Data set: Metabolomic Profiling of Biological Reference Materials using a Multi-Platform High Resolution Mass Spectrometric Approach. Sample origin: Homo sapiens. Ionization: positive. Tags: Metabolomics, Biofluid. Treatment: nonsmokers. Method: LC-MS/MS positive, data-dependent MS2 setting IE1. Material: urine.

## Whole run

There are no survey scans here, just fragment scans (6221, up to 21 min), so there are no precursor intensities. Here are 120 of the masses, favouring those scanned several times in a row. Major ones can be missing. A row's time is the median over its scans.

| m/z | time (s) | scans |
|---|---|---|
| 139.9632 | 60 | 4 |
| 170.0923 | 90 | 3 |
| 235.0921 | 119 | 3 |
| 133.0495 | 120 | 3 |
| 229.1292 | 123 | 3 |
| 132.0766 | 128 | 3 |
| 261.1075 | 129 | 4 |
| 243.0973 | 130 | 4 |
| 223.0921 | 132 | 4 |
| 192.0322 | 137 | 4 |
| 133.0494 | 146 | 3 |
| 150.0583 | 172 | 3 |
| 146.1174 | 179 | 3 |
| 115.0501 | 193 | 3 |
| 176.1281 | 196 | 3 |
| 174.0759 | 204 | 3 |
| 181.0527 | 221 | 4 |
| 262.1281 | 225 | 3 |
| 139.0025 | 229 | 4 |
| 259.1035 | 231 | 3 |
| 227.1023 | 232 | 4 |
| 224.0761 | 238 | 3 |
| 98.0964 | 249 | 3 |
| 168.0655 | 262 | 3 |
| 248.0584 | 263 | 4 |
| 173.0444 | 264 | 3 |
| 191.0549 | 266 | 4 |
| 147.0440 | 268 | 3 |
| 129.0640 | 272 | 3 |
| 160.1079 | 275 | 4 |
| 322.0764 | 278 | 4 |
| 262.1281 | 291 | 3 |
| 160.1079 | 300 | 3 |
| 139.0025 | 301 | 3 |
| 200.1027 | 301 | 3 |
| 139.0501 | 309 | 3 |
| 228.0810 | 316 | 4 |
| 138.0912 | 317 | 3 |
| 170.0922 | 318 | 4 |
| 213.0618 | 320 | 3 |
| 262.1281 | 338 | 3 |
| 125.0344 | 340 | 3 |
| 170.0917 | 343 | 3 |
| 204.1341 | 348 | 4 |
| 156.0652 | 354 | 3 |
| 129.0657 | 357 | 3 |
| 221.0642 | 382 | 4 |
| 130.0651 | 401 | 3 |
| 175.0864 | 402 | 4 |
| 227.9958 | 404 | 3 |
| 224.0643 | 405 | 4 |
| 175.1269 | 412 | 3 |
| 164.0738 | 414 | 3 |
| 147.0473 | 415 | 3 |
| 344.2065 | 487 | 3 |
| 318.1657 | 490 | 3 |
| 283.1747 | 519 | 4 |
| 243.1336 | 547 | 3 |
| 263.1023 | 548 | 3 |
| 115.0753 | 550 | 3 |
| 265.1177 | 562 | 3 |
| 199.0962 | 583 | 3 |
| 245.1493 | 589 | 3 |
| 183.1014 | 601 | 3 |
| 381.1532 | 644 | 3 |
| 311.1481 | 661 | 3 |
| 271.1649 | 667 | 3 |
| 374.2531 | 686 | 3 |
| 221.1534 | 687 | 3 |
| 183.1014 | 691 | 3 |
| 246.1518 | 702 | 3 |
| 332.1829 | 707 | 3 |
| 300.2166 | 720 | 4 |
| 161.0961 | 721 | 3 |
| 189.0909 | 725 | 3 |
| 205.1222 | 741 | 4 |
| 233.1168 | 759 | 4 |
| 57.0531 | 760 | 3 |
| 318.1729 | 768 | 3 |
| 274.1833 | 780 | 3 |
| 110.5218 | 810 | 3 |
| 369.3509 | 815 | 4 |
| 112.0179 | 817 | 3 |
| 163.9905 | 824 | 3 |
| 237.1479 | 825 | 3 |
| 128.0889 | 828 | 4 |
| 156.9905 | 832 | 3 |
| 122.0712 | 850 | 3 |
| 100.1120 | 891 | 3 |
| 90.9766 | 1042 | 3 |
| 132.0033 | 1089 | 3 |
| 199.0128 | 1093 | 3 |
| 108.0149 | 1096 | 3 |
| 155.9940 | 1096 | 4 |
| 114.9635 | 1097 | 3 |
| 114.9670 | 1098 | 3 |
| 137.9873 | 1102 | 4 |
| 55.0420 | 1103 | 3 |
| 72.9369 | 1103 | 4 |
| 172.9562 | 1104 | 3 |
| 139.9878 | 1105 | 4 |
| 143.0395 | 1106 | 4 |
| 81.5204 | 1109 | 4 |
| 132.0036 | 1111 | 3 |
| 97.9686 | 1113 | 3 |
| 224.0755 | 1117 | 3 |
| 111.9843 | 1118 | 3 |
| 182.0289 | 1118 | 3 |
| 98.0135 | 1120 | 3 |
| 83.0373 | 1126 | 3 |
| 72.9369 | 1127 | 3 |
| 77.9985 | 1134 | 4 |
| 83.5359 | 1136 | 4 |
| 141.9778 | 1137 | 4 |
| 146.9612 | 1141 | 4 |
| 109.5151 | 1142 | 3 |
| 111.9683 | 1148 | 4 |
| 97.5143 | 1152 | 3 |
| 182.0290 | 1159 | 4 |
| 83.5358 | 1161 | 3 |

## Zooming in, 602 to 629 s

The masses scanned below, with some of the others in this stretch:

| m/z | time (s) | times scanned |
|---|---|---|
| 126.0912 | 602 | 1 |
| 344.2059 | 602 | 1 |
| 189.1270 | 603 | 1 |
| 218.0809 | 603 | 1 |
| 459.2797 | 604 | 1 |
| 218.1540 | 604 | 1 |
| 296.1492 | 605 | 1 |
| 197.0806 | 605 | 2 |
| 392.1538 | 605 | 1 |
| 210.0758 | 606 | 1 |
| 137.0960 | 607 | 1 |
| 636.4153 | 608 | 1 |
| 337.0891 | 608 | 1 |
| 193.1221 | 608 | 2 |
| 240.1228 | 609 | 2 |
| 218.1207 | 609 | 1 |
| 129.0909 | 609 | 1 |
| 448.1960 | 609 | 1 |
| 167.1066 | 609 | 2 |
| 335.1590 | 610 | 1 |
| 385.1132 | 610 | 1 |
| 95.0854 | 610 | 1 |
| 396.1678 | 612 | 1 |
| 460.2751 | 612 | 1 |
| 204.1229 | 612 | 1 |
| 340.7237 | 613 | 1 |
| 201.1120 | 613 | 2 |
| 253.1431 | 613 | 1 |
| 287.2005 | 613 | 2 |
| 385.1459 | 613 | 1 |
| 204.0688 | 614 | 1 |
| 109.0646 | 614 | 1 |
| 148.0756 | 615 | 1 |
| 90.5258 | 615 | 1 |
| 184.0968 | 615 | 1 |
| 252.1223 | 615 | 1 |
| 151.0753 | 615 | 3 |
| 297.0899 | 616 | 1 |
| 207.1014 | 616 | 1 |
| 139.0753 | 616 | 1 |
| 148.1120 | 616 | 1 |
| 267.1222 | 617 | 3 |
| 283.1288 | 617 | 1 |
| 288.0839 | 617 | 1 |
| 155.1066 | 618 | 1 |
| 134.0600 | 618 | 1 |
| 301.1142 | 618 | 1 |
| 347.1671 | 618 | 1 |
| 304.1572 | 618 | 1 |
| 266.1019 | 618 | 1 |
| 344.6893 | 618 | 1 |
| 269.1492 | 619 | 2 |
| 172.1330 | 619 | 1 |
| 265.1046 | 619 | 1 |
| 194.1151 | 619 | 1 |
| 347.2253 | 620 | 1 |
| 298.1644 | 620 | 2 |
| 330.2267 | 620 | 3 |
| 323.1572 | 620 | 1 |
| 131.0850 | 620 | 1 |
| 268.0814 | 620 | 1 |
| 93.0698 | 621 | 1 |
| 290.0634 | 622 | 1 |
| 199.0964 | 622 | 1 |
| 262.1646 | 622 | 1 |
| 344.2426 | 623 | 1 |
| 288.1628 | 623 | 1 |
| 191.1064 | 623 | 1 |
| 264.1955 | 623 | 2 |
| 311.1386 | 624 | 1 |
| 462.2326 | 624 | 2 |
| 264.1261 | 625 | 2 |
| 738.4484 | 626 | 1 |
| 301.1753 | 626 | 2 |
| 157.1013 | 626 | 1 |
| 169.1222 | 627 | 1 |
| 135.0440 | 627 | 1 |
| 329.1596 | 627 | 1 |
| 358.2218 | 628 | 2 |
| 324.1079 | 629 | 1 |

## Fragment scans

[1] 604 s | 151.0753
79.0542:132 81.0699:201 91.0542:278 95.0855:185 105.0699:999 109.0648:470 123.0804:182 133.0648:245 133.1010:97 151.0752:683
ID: Ion formula C9H11O2+; adduct and structure open. May be an in-source fragment. Confidence 1.00.
Assigned peaks: 79.0542 = C6H7+ | 81.0699 = C6H9+ | 91.0542 = C7H7+ | 95.0855 = C7H11+ | 105.0699 = C8H9+ | 109.0648 = C7H9O+ | 123.0804 = C8H11O+ | 133.0648 = C9H9O+ | 151.0752 = C9H11O2+ precursor

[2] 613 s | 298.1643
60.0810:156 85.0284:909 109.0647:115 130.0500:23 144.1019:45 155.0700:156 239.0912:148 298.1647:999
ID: Formula only (level 4): ion C15H24NO5+; adduct uncertain.
Assigned peaks: 60.0810 = C3H10N+ | 85.0284 = C4H5O2+ | 109.0647 = C7H9O+ | 144.1019 = C7H14NO2+ | 155.0700 = C8H11O3+ | 239.0912 = C12H15O5+ | 298.1647 = C15H24NO5+ precursor

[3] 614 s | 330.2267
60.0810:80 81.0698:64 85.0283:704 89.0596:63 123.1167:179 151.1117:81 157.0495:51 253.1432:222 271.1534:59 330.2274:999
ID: CAR 10:1;O, C17H31NO5, [M+H]+; acylcarnitine by its class-specific fragments. The places of the oxygens and of any double bond are not determined.
Assigned peaks: 60.0810 = C3H10N+ | 81.0698 = C6H9+ | 85.0283 = C4H5O2+ | 123.1167 = C9H15+ | 151.1117 = C10H15O+ | 157.0495 = C7H9O4+ | 253.1432 = C14H21O4+ | 271.1534 = C14H23O5+ | 330.2274 = C17H32NO5+ precursor

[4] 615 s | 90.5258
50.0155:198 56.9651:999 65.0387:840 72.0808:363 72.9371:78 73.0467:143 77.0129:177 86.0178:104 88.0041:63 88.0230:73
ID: No confident formula. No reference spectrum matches.

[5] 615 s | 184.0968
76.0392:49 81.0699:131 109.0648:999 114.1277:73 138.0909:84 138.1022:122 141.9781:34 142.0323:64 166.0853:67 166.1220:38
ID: Ion formula C9H14NO3+; adduct and structure open. Confidence 1.00. Likely class: Carboxylic acids and derivatives.
Assigned peaks: 76.0392 = C2H6NO2+ | 81.0699 = C6H9+ | 109.0648 = C7H9O+ | 138.0909 = C8H12NO+ | 166.0853 = C9H12NO2+

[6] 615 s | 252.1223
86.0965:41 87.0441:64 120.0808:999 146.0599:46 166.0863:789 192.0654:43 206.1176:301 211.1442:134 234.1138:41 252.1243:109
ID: Likely formula C13H17NO4 ([M+H]+, ion C13H18NO4+). Confidence 0.98. Likely class: Carboxylic acids and derivatives.
Assigned peaks: 86.0965 = C5H12N+ | 87.0441 = C4H7O2+ | 120.0808 = C8H10N+ | 146.0599 = C9H8NO+ | 166.0863 = C9H12NO2+ | 192.0654 = C10H10NO3+ | 206.1176 = C12H16NO2+ | 252.1243 = C13H18NO4+ precursor

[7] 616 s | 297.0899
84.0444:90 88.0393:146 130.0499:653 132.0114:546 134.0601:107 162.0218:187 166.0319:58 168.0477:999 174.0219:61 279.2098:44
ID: Level 4: C13H16N2O4S | [M+H]+.
Assigned peaks: 84.0444 = C4H6NO+ | 88.0393 = C3H6NO2+ | 130.0499 = C5H8NO3+ | 132.0114 = C4H6NO2S+ | 134.0601 = C8H8NO+ | 162.0218 = C5H8NO3S+ | 166.0319 = C8H8NOS+ | 168.0477 = C8H10NOS+ | 174.0219 = C6H8NO3S+

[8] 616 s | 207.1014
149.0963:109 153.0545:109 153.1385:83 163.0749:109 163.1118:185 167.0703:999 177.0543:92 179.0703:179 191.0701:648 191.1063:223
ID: Ion formula C12H15O3+; adduct and structure open. Confidence 0.93.
Assigned peaks: 149.0963 = C10H13O+ | 153.0545 = C8H9O3+ | 163.0749 = C10H11O2+ | 163.1118 = C11H15O+ | 167.0703 = C9H11O3+ | 177.0543 = C10H9O3+ | 179.0703 = C10H11O3+ | 191.0701 = C11H11O3+

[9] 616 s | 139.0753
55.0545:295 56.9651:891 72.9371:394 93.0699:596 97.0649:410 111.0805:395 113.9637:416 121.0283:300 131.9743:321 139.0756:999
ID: Ion formula C8H11O2+; adduct and structure open. Confidence 1.00.
Assigned peaks: 55.0545 = C4H7+ | 93.0699 = C7H9+ | 97.0649 = C6H9O+ | 111.0805 = C7H11O+ | 139.0756 = C8H11O2+ precursor

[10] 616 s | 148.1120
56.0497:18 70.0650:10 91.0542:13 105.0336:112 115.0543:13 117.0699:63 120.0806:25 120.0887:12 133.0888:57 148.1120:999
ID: Ion formula C10H14N+; adduct and structure open. Confidence 1.00.
Assigned peaks: 56.0497 = C3H6N+ | 70.0650 = C4H8N+ | 91.0542 = C7H7+ | 117.0699 = C9H9+ | 120.0806 = C8H10N+ | 148.1120 = C10H14N+ precursor

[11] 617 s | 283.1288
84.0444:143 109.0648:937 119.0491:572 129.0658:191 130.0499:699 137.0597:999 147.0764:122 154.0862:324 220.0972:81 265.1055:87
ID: Likely formula C13H18N2O5 ([M+H]+, ion C13H19N2O5+). Confidence 0.88. Likely class: Carboxylic acids and derivatives.
Assigned peaks: 84.0444 = C4H6NO+ | 109.0648 = C7H9O+ | 119.0491 = C8H7O+ | 129.0658 = C5H9N2O2+ | 130.0499 = C5H8NO3+ | 137.0597 = C8H9O2+ | 147.0764 = C5H11N2O3+ | 154.0862 = C8H12NO2+ | 220.0972 = C12H14NO3+

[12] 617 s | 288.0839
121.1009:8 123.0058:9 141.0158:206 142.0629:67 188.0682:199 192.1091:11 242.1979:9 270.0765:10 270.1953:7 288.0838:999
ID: [M+Na]+ of C13H15NO5, probably N-succinyl-phenylalanine, O=C(O)CCC(=O)NC(Cc1ccccc1)C(=O)O. Confidence 0.79. Likely class: Carboxylic acids and derivatives.
Chance of each structure for C13H15NO5 [M+Na]+: N-succinyl-phenylalanine, O=C(O)CCC(=O)NC(Cc1ccccc1)C(=O)O 79% | something else 21%
Assigned peaks: 121.1009 = C9H13+ | 123.0058 = C4H4NaO3+ | 141.0158 = C4H6NaO4+ | 142.0629 = C8H9NNa+ | 188.0682 = C9H11NNaO2+ | 288.0838 = C13H15NNaO5+ precursor

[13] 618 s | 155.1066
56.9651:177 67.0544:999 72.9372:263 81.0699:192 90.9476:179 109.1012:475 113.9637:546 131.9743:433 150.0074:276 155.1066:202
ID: Likely formula C9H14O2 ([M+H]+, ion C9H15O2+). Confidence 0.88.
Assigned peaks: 67.0544 = C5H7+ | 81.0699 = C6H9+ | 109.1012 = C8H13+ | 155.1066 = C9H15O2+ precursor

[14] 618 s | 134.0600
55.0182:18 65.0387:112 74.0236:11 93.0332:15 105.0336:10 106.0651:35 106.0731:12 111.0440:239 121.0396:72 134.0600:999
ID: Ion formula C8H8NO+; adduct and structure open.

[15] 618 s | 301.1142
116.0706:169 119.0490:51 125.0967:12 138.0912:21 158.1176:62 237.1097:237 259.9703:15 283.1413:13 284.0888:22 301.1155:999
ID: Small ions: 158.1176 C8H16NO2+, 138.0912 C8H12NO+, 116.0706 C5H10NO2+. No confident formula. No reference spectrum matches.

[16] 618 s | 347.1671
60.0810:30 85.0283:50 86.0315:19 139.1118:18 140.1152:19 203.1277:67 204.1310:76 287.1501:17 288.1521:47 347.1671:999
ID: Small ions: 139.1118 C9H15O+, 85.0283 C4H5O2+, 60.0810 C3H10N+. No confident formula. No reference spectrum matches.

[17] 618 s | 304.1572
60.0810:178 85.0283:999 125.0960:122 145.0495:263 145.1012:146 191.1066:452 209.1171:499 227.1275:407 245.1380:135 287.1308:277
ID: Ion formula probably C14H26NO4S+. Confidence 0.53.
Assigned peaks: 60.0810 = C3H10N+ | 85.0283 = C4H5O2+ | 125.0960 = C8H13O+ | 145.0495 = C6H9O4+ | 145.1012 = C11H13+ | 191.1066 = C12H15O2+ | 209.1171 = C12H17O3+ | 227.1275 = C12H19O4+ | 287.1308 = C14H23O4S+

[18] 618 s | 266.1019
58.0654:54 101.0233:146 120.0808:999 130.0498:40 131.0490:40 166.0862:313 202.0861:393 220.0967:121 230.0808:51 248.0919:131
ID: Appears at about the same time as scan 12, and together they fit one molecule, C13H15NO5, as [M+Na]+ there and [M+H]+ here. [M+H]+ of C13H15NO5, probably N-succinyl-phenylalanine, O=C(O)CCC(=O)NC(Cc1ccccc1)C(=O)O. Confidence 0.74. Likely class: Carboxylic acids and derivatives.
Chance of each structure for C13H15NO5 [M+H]+: N-succinyl-phenylalanine, O=C(O)CCC(=O)NC(Cc1ccccc1)C(=O)O 74% | something else 26%
Assigned peaks: 58.0654 = C3H8N+ | 101.0233 = C4H5O3+ (*C(=O)CCC(=O)O) | 120.0808 = C8H10N+ phenylalanine immonium | 130.0498 = C5H8NO3+ | 131.0490 = C9H7O+ | 166.0862 = C9H12NO2+ (*NC(Cc1ccccc1)C(=O)O) | 202.0861 = C12H12NO2+ | 220.0967 = C12H14NO3+ | 230.0808 = C13H12NO3+ | 248.0919 = C13H14NO4+

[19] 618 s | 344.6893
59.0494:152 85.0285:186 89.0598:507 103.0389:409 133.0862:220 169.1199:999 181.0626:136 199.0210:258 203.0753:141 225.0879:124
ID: Small ions: 133.0862 C6H13O3+, 103.0389 C4H7O3+, 89.0598 C4H9O2+, 85.0285 C4H5O2+, 59.0494 C3H7O+. No confident formula. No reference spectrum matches.

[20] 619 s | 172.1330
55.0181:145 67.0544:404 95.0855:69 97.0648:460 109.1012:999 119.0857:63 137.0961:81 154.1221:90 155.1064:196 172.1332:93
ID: Elutes with scan 13, and the two masses fit one molecule, C9H14O2, as [M+H]+ there and [M+NH4]+ here. The ion is then C9H18NO2+.
Assigned peaks: 67.0544 = C5H7+ | 95.0855 = C7H11+ | 97.0648 = C6H9O+ | 109.1012 = C8H13+ | 119.0857 = C9H11+ | 137.0961 = C9H13O+ | 154.1221 = C9H16NO+ | 155.1064 = C9H15O2+ | 172.1332 = C9H18NO2+ precursor

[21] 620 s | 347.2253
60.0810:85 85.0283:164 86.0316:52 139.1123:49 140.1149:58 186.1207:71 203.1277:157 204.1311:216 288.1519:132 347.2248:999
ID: Ion formula probably C17H32NO6+. The selected precursor is its M+1 isotope peak.

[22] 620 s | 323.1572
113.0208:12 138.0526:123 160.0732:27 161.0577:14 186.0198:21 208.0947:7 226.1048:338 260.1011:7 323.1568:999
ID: Likely formula C14H24N2O5 ([M+Na]+, ion C14H24N2NaO5+). Confidence 0.99. Likely class: Carboxylic acids and derivatives.
Assigned peaks: 138.0526 = C5H9NNaO2+ | 160.0732 = C8H11NNaO+ | 161.0577 = C8H10NaO2+ | 226.1048 = C9H17NNaO4+ | 323.1568 = C14H24N2NaO5+ precursor

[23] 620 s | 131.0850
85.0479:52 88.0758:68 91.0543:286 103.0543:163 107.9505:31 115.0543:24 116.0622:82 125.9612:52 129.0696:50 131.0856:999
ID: Ion formula C10H11+; adduct and structure open. Confidence 1.00.
Assigned peaks: 91.0543 = C7H7+ | 103.0543 = C8H7+ | 115.0543 = C9H7+ | 116.0622 = C9H8+• | 131.0856 = C10H11+ precursor

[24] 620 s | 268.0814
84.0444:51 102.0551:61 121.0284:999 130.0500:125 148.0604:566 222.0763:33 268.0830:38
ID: Likely formula C12H13NO6 ([M+H]+, ion C12H14NO6+). Confidence 0.99. Likely class: Carboxylic acids and derivatives.
Chance of each structure for C12H13NO6 [M+H]+: 2-[(2-hydroxybenzoyl)amino]pentanedioic acid, O=C(O)CCC(NC(=O)c1ccccc1O)C(=O)O 28% | 2-[(4-hydroxybenzoyl)amino]pentanedioic acid, O=C(O)CCC(NC(=O)c1ccc(O)cc1)C(=O)O 7% | something else 65%
Assigned peaks: 84.0444 = C4H6NO+ | 102.0551 = C4H8NO2+ | 121.0284 = C7H5O2+ | 130.0500 = C5H8NO3+ | 148.0604 = C5H10NO4+ | 268.0830 = C12H14NO6+ precursor

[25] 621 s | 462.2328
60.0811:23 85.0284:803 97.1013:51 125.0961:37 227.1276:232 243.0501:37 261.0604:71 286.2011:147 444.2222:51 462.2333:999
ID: Ion formula C21H36NO10+; adduct and structure open. Confidence 0.99. Likely class: Fatty Acyls.
Assigned peaks: 85.0284 = C4H5O2+ | 97.1013 = C7H13+ | 125.0961 = C8H13O+ | 227.1276 = C12H19O4+ | 243.0501 = C10H11O7+ | 261.0604 = C10H13O8+ | 286.2011 = C15H28NO4+ | 444.2222 = C21H34NO9+ | 462.2333 = C21H36NO10+ precursor

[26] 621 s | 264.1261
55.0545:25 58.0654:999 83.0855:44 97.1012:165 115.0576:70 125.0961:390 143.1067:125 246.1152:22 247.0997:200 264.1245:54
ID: Likely formula C11H21NO4S ([M+H]+, ion C11H22NO4S+). Confidence 0.98. Likely class: Carboxylic acids and derivatives.
Chance of each structure for C11H21NO4S [M+H]+: CCCCCC(CC(=O)O)SCC(N)C(=O)O (in silico) 15% | 8-(2-amino-2-carboxyethyl)sulfanyloctanoic acid, NC(CSCCCCCCCC(=O)O)C(=O)O 4% | something else 81%
Assigned peaks: 58.0654 = C3H8N+ | 83.0855 = C6H11+ | 97.1012 = C7H13+ | 115.0576 = C6H11S+ | 125.0961 = C8H13O+ | 143.1067 = C8H15O2+ | 247.0997 = C11H19O4S+ | 264.1245 = C11H22NO4S+ precursor

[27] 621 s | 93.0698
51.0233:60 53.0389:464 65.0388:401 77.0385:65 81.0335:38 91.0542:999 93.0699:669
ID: Ion formula C7H9+; adduct and structure open. May be an in-source fragment.

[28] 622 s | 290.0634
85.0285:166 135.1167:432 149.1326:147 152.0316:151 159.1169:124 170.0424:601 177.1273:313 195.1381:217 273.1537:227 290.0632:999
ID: Elutes with scan 24, and the two masses fit one molecule, C12H13NO6, as [M+H]+ there and [M+Na]+ here. That would make the ion C12H13NNaO6+.

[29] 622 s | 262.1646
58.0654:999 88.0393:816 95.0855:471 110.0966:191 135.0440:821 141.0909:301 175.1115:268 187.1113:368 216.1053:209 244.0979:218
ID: Ion formula probably C12H24NO5+. This spectrum alone may not be enough to confirm it. Confidence 0.67.
Assigned peaks: 95.0855 = C7H11+ | 135.0440 = C8H7O2+ | 141.0909 = C8H13O2+

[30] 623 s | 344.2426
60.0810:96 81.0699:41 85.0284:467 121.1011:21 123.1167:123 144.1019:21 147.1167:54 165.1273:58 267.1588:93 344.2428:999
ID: acylcarnitine; CAR 11:1;O; C18H33NO5; [M+H]+.
Assigned peaks: 60.0810 = C3H10N+ | 81.0699 = C6H9+ | 85.0284 = C4H5O2+ | 121.1011 = C9H13+ | 123.1167 = C9H15+ | 144.1019 = C7H14NO2+ | 147.1167 = C11H15+ | 165.1273 = C11H17O+ | 267.1588 = C15H23O4+ | 344.2428 = C18H34NO5+ precursor

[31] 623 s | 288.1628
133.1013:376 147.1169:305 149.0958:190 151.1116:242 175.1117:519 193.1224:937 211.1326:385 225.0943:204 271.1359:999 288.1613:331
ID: The ion is best explained as C14H26NO3S+.
Assigned peaks: 133.1013 = C10H13+ | 147.1169 = C11H15+ | 149.0958 = C10H13O+ | 151.1116 = C10H15O+ | 175.1117 = C12H15O+ | 193.1224 = C12H17O2+ | 211.1326 = C12H19O3+ | 225.0943 = C12H17O2S+ | 271.1359 = C14H23O3S+ | 288.1613 = C14H26NO3S+ precursor

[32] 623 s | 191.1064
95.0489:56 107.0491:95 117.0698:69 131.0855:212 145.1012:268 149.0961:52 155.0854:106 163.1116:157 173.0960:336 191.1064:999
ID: Ion formula C12H15O2+; adduct and structure open. Confidence 1.00.
Chance of each structure: CCC=Cc1oc(O)c2c1CCC=C2 as [M+H]+ 9% | O=C1CC2CCC(=O)C2CC=CCCO1 as [M+H-H2O]+ 5% | O=C(O)CCCCCCC1=CC=CC1=O as [M+H-H2O]+ (in silico) 4% | something else 82%
Assigned peaks: 95.0489 = C6H7O+ | 107.0491 = C7H7O+ | 117.0698 = C9H9+ | 131.0855 = C10H11+ | 145.1012 = C11H13+ | 149.0961 = C10H13O+ | 155.0854 = C12H11+ | 163.1116 = C11H15O+ | 173.0960 = C12H13O+ | 191.1064 = C12H15O2+ precursor

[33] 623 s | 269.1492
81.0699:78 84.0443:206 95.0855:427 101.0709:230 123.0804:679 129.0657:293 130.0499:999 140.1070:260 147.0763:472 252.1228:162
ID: Appears at about the same time as scan 6, and together they fit one molecule, C13H17NO4, as [M+H]+ there and [M+NH4]+ here. The ion is then C13H21N2O4+.
Assigned peaks: 81.0699 = C6H9+ | 84.0443 = C4H6NO+ | 95.0855 = C7H11+ | 101.0709 = C4H9N2O+ | 123.0804 = C8H11O+ | 129.0657 = C5H9N2O2+ | 130.0499 = C5H8NO3+ | 140.1070 = C8H14NO+ | 147.0763 = C5H11N2O3+ | 252.1228 = C13H18NO4+

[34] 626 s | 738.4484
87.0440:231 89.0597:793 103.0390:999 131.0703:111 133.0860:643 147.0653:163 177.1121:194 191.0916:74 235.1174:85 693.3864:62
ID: Likely formula C32H64O17 ([M+NH4]+, ion C32H68NO17+). Confidence 0.85.
Chance of each structure for C32H64O17 [M+NH4]+: CC(C)(C)OC(=O)COCCOCCOCCOCCOCCOCCOCCOCCOCCOCCOCCOCCOCCOO (in silico) 7% | CC(=O)OCCOCCOCCOCCOCCOCCOCCOCCOCCOCCOCCOCCOCCOCCOCCO 4% | something else 89%
Assigned peaks: 87.0440 = C4H7O2+ | 89.0597 = C4H9O2+ | 103.0390 = C4H7O3+ | 131.0703 = C6H11O3+ | 133.0860 = C6H13O3+ | 147.0653 = C6H11O4+ | 177.1121 = C8H17O4+ | 191.0916 = C8H15O5+ | 235.1174 = C10H19O6+

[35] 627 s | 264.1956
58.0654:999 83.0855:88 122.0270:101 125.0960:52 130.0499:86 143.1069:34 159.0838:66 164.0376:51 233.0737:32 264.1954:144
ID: Tentatively Tramadol, COc1cccc(C2(O)CCCCC2CN(C)C)c1 (C16H25NO2, [M+H]+). Confidence 0.54.
Chance of each structure for C16H25NO2 [M+H]+: Tramadol, COc1cccc(C2(O)CCCCC2CN(C)C)c1 54% | CC1CCCC(CN(C)C)C1(O)c1cccc(O)c1 10% | Desvenlafaxine, CN(C)CC(c1ccc(O)cc1)C1(O)CCCCC1 9% | CC1CCC(CN(C)C)C(O)(c2cccc(O)c2)C1 7% | something else 20%
Assigned peaks: 58.0654 = C3H8N+ | 83.0855 = C6H11+ | 125.0960 = C8H13O+ | 264.1954 = C16H26NO2+ precursor

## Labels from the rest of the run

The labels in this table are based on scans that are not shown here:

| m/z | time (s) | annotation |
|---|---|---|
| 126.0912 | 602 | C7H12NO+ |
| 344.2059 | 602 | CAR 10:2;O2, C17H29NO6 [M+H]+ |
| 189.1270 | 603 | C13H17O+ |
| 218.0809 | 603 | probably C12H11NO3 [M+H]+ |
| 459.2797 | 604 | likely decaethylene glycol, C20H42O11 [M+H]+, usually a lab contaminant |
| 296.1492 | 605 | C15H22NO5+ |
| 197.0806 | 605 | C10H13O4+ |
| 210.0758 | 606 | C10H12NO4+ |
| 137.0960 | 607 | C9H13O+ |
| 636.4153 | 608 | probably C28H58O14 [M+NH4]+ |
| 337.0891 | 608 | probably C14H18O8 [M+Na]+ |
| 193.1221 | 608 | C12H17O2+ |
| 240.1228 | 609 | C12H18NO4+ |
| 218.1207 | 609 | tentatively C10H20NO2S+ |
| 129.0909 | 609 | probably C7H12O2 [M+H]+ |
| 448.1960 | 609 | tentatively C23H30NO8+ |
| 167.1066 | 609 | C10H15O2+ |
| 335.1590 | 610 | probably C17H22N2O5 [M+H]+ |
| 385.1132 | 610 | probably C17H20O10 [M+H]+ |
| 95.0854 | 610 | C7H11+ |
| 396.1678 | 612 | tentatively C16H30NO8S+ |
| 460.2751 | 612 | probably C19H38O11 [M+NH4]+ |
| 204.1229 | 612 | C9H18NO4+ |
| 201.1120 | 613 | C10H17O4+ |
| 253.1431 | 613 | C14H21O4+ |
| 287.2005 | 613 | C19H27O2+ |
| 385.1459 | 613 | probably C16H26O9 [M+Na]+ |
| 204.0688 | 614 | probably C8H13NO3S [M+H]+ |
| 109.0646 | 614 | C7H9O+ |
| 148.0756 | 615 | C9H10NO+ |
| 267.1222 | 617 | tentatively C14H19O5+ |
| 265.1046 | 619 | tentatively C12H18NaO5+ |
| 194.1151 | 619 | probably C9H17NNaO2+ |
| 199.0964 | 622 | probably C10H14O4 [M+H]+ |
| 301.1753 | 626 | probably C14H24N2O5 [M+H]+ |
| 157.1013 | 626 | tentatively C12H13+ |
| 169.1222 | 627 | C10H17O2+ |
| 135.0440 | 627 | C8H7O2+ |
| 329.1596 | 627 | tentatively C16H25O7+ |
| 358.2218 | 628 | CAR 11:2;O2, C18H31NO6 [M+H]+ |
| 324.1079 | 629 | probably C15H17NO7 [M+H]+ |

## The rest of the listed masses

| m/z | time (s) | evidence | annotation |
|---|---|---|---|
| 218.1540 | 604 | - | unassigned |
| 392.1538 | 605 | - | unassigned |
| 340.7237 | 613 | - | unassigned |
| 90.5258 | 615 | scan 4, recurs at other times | unassigned (perhaps background, or a peak's tail) |
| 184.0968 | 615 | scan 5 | C9H14NO3+ |
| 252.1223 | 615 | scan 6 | probably C13H17NO4 [M+H]+ |
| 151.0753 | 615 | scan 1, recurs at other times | C9H11O2+ (perhaps background, or a peak's tail) |
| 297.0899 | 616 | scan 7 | probably C13H16N2O4S [M+H]+ |
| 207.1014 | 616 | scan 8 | C12H15O3+ |
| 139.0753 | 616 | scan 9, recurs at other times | C8H11O2+ (perhaps background, or a peak's tail) |
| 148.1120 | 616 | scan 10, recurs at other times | C10H14N+ (perhaps background, or a peak's tail) |
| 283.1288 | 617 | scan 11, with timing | probably [M+NH4]+ of the molecule that gives 266.1019 (likely N-succinyl-phenylalanine) |
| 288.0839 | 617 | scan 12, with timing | probably [M+Na]+ of the molecule that gives 266.1019 (likely N-succinyl-phenylalanine) |
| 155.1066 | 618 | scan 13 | probably C9H14O2 [M+H]+ |
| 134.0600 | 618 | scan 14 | probably C8H8NO+ |
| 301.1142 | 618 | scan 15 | unassigned |
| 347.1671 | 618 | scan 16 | unassigned |
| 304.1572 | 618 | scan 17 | tentatively C14H26NO4S+ |
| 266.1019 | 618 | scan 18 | likely N-succinyl-phenylalanine, C13H15NO5 [M+H]+ |
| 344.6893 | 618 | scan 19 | unassigned |
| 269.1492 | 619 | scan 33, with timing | probably [M+NH4]+ of the molecule that gives 252.1223 (C13H17NO4) |
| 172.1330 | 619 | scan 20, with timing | probably [M+NH4]+ of the molecule that gives 155.1066 (C9H14O2) |
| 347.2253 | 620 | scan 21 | perhaps an isotope peak of C17H32NO6+ |
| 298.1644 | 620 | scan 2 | C15H24NO5+ |
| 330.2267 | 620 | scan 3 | CAR 10:1;O, C17H31NO5 [M+H]+ |
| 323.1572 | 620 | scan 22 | probably C14H24N2O5 [M+Na]+ |
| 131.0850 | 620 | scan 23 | C10H11+ |
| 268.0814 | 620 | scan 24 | probably C12H13NO6 [M+H]+ |
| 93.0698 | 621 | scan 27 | probably C7H9+ |
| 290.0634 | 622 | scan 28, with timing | probably [M+Na]+ of the molecule that gives 268.0814 (C12H13NO6) |
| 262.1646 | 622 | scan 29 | tentatively C12H24NO5+ |
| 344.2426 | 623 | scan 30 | CAR 11:1;O, C18H33NO5 [M+H]+ |
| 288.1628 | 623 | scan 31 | C14H26NO3S+ |
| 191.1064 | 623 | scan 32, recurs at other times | C12H15O2+ (perhaps background, or a peak's tail) |
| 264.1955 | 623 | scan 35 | tentatively Tramadol, C16H25NO2 [M+H]+ |
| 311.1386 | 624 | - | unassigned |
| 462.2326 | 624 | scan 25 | C21H36NO10+ |
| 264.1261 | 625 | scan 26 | probably C11H21NO4S [M+H]+ |
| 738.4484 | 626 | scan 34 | probably C32H64O17 [M+NH4]+ |

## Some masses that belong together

- At 615 s, 2 masses probably come from one molecule, C13H17NO4: 252.1223 [M+H]+ and 269.1492 [M+NH4]+.
- At 618 s, 2 masses probably come from one molecule, C9H14O2: 155.1066 [M+H]+ and 172.1330 [M+NH4]+.
- At 618 s, 3 masses probably come from one molecule, likely N-succinyl-phenylalanine (C13H15NO5): 266.1019 [M+H]+, 288.0839 [M+Na]+ and 283.1288 [M+NH4]+.
- At 620 s, 2 masses probably come from one molecule, C12H13NO6: 268.0814 [M+H]+ and 290.0634 [M+Na]+.